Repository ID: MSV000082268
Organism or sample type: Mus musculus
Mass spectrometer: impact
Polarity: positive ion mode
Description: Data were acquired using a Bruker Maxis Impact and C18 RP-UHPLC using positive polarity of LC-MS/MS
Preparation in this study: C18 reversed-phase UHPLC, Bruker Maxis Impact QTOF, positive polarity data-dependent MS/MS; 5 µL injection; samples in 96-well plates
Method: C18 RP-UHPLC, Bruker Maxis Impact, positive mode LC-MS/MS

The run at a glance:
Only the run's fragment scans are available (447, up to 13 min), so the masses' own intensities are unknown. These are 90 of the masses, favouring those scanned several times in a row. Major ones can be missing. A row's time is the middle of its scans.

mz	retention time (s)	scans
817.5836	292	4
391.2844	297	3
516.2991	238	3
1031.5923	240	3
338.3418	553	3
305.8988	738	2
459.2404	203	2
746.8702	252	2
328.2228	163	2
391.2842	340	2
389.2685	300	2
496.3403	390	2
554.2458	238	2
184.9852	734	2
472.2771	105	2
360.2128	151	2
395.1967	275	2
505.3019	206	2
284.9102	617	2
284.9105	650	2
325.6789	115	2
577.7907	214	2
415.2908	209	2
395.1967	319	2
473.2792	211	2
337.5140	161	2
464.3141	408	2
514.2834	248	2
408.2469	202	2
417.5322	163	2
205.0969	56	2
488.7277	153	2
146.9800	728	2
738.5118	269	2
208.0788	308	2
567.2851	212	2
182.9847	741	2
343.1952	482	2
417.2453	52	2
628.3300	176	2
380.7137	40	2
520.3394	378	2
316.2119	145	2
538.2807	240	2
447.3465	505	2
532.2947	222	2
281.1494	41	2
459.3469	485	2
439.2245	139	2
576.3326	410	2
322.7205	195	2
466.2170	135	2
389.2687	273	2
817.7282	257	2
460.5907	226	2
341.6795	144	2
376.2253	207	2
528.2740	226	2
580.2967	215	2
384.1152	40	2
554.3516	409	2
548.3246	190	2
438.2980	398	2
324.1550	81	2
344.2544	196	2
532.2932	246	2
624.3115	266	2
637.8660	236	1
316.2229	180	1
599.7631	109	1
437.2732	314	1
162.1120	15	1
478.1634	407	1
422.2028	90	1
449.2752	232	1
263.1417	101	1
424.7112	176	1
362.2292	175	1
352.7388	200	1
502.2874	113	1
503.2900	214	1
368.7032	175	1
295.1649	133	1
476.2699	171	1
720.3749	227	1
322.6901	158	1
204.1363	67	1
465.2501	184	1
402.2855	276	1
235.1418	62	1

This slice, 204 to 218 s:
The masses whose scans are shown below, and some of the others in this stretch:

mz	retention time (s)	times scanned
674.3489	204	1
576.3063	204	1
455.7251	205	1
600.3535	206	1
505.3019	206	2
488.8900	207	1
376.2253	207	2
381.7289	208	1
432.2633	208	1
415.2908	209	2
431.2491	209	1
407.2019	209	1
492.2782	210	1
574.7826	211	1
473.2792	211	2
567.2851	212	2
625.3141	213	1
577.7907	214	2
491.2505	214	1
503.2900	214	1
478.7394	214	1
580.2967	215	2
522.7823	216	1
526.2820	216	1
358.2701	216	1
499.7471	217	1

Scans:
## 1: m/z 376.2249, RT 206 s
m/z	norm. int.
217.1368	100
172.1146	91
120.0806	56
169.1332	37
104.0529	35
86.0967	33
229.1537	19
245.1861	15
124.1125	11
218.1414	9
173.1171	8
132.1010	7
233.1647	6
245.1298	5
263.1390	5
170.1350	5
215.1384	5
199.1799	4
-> Ion formula probably C20H30N3O4+. A better scan would help confirm this. Some main peaks are unassigned, so the spectrum may be mixed.

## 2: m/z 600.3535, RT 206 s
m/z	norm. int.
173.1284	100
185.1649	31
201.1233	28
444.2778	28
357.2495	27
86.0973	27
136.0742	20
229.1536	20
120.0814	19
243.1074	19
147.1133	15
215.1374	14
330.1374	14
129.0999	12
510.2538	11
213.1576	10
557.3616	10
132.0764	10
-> By mass alone: 173.1284 C8H17N2O2+. Formula: undetermined. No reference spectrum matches.

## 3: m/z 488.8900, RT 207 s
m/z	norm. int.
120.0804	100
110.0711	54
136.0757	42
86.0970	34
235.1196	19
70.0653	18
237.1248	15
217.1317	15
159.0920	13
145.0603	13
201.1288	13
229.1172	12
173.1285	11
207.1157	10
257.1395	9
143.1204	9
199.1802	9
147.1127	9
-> By mass alone: 147.1127 C6H15N2O2+, 145.0603 C5H9N2O3+, 136.0757 C8H10NO+, 110.0711 C5H8N3+, 86.0970 C5H12N+, 70.0653 C4H8N+. Possible markers: 136.0757 (tyrosine immonium), 110.0711 (histidine immonium), 86.0970 (leucine or isoleucine immonium). Formula: undetermined. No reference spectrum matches.

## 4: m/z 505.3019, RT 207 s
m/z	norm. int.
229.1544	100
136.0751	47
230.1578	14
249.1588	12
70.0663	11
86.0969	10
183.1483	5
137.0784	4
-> Tentatively CCC(C)C(NC(=O)C1CCCN1C(=O)C(NC(=O)C(N)Cc1ccc(O)cc1)C(C)CC)C(=O)O or a related isomer (C26H40N4O6, [M+H]+).
Assigned peaks:
- 249.1588 C14H21N2O2+
- 229.1544 C11H21N2O3+
- 183.1483 C10H19N2O+
- 136.0751 C8H10NO+
- 86.0969 C5H12N+

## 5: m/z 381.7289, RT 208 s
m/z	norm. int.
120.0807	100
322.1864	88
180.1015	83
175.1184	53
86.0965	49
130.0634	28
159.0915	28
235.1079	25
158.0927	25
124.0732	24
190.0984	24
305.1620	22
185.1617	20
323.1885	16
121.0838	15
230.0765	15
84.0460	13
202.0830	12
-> By mass alone: 159.0915 C10H11N2+, 86.0965 C5H12N+. Possible markers: 159.0915 (tryptophan immonium). Formula: undetermined. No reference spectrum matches.

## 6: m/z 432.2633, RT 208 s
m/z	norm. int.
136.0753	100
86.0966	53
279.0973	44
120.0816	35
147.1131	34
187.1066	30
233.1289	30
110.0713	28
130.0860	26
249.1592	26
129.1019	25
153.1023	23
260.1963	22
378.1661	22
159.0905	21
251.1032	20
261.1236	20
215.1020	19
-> By mass alone: 153.1023 C8H13N2O+, 136.0753 C8H10NO+, 130.0860 C6H12NO2+, 129.1019 C6H13N2O+, 86.0966 C5H12N+. Possible markers: 136.0753 (tyrosine immonium), 86.0966 (leucine or isoleucine immonium). Formula: undetermined. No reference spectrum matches.

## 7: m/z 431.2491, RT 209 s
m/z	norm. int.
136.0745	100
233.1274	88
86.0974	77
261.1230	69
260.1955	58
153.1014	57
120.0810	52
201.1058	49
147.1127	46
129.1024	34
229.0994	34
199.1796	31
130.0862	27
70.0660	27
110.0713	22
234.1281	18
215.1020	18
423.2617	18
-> By mass alone: 147.1127 C6H15N2O2+, 130.0862 C6H12NO2+, 129.1024 C6H13N2O+. Formula: undetermined. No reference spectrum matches.

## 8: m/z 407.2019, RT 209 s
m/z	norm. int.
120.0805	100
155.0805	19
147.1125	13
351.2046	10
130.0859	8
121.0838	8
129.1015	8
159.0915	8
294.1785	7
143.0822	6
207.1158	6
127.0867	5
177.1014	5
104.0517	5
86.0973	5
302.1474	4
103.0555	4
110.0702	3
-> By mass alone: 159.0915 C10H11N2+, 147.1125 C6H15N2O2+, 130.0859 C6H12NO2+, 127.0867 C6H11N2O+. Formula candidates: C17H31N2O9+ 0.28. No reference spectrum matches.

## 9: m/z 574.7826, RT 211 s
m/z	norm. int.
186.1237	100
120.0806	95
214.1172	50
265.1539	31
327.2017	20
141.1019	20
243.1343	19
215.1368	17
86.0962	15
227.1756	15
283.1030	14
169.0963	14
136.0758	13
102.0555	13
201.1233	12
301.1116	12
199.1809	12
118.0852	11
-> By mass alone: 141.1019 C7H13N2O+, 136.0758 C8H10NO+, 102.0555 C4H8NO2+, 86.0962 C5H12N+. Possible markers: 86.0962 (leucine or isoleucine immonium). Formula: undetermined. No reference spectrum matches.

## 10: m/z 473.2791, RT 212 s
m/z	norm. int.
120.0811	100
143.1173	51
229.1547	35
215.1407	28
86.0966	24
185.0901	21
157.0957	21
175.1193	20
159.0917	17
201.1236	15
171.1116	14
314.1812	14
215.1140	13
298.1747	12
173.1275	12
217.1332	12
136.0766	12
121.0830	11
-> Ion C22H41N4O5S+, likely [M+H]+ of C22H40N4O5S; structure open. A better scan would help confirm this.
Assigned peaks:
- 314.1812 C19H26N2S+•
- 298.1747 C14H24N3O4+
- 229.1547 C11H21N2O3+
- 217.1332 C13H17N2O+
- 215.1407 C13H17N3+•
- 215.1140 C8H15N4O3+
- 201.1236 C9H17N2O3+
- 175.1193 C6H15N4O2+
- 173.1275 C8H17N2O2+
- 171.1116 C8H15N2O2+
- 159.0917 C10H11N2+
- 143.1173 C7H15N2O+
- 86.0966 C5H12N+

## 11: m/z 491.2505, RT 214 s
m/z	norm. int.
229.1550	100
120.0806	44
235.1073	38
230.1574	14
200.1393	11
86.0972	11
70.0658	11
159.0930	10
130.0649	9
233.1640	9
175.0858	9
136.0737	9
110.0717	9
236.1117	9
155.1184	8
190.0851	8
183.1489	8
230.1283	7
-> Ion C24H35N4O7+, likely [M+H]+ of C24H34N4O7; structure open.
Assigned peaks:
- 235.1073 C12H15N2O3+
- 233.1640 C14H21N2O+
- 230.1283 C13H16N3O+
- 229.1550 C11H21N2O3+
- 200.1393 C9H18N3O2+
- 190.0851 C11H12NO2+
- 183.1489 C10H19N2O+
- 175.0858 C10H11N2O+
- 155.1184 C8H15N2O+
- 130.0649 C9H8N+
- 110.0717 C5H8N3+
- 86.0972 C5H12N+
- 70.0658 C4H8N+
Chance of each structure for C24H34N4O7 [M+H]+:
- CCC(C)C(NC(=O)C1CCCN1C(=O)C(Cc1ccccc1)NC(=O)C(N)CC(=O)O)C(=O)O (in silico) (0.15)
- CC(C)CC(NC(=O)C1CCCN1C(=O)C(Cc1ccccc1)NC(=O)C(N)CC(=O)O)C(=O)O (in silico) (0.06)
- none of these (0.79)

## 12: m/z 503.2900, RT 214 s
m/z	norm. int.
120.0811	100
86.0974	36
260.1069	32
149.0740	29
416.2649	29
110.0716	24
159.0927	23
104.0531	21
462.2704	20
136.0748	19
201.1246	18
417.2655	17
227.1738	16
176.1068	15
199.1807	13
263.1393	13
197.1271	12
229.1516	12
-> Formula: undetermined. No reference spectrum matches.

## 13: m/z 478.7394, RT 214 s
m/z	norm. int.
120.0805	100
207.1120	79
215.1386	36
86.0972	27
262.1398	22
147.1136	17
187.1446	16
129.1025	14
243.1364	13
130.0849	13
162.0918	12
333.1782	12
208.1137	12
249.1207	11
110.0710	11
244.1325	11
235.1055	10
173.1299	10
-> By mass alone: 129.1025 C6H13N2O+, 110.0710 C5H8N3+. Formula: undetermined. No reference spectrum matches.

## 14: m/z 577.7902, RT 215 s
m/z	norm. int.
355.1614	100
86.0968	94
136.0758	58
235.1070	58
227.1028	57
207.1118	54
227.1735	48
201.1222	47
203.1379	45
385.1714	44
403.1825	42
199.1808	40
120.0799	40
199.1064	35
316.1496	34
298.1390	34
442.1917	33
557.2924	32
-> By mass alone: 136.0758 C8H10NO+, 86.0968 C5H12N+. Possible markers: 136.0758 (tyrosine immonium), 86.0968 (leucine or isoleucine immonium). Formula: undetermined. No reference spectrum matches.

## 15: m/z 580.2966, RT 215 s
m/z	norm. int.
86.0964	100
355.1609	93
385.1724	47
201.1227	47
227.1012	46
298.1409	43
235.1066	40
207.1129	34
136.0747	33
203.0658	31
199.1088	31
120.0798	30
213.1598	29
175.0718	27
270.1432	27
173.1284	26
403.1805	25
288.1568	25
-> By mass alone: 173.1284 C8H17N2O2+, 86.0964 C5H12N+. Possible markers: 86.0964 (leucine or isoleucine immonium). Formula: undetermined. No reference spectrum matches.

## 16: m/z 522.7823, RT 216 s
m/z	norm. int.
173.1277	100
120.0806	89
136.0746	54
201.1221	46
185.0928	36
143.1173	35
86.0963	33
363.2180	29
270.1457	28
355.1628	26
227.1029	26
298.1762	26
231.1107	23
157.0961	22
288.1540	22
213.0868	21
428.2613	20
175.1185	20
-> By mass alone: 86.0963 C5H12N+. Possible markers: 86.0963 (leucine or isoleucine immonium). Formula: undetermined. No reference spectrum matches.

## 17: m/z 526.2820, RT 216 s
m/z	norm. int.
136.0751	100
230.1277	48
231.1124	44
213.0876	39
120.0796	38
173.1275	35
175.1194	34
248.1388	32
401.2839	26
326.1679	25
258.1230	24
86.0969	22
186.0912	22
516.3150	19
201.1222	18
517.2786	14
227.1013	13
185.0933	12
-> By mass alone: 86.0969 C5H12N+. Possible markers: 86.0969 (leucine or isoleucine immonium). Formula: undetermined. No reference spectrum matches.

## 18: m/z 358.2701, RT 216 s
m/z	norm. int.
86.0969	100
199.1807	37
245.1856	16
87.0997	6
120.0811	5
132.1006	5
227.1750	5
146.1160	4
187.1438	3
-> Ion C18H36N3O4+, likely [M+H]+ of C18H35N3O4; structure open.
Assigned peaks:
- 245.1856 C12H25N2O3+
- 227.1750 C12H23N2O2+
- 199.1807 C11H23N2O+
- 86.0969 C5H12N+
Chance of each structure for C18H35N3O4 [M+H]+:
- Leu-leu-leu, CC(C)CC(N)C(=O)NC(CC(C)C)C(=O)NC(CC(C)C)C(=O)O (0.15)
- Ile-Ile-Ile, CCC(C)C(N)C(=O)NC(C(=O)NC(C(=O)O)C(C)CC)C(C)CC (0.04)
- none of these (0.81)

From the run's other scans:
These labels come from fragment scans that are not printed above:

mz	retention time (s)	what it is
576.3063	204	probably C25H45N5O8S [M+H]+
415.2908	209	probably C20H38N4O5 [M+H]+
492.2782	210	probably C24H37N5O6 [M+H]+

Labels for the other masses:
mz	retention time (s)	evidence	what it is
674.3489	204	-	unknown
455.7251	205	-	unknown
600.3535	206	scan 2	unknown
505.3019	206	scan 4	tentatively CCC(C)C(NC(=O)C1CCCN1C(=O)C(NC(=O)C(N)Cc1ccc(O)cc1)C(C)CC)C(=O)O or an isomer, C26H40N4O6 [M+H]+
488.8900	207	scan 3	unknown
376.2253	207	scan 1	tentatively C20H30N3O4+ (the spectrum may be mixed)
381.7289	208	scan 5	unknown
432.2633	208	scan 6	unknown
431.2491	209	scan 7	unknown
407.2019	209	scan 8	unknown
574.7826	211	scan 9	unknown
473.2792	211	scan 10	probably C22H40N4O5S [M+H]+
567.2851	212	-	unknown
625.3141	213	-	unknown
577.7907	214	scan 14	unknown
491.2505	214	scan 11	probably C24H34N4O7 [M+H]+
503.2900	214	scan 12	unknown
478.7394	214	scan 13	unknown
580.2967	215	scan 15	unknown
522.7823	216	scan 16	unknown
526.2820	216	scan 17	unknown
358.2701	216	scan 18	probably C18H35N3O4 [M+H]+
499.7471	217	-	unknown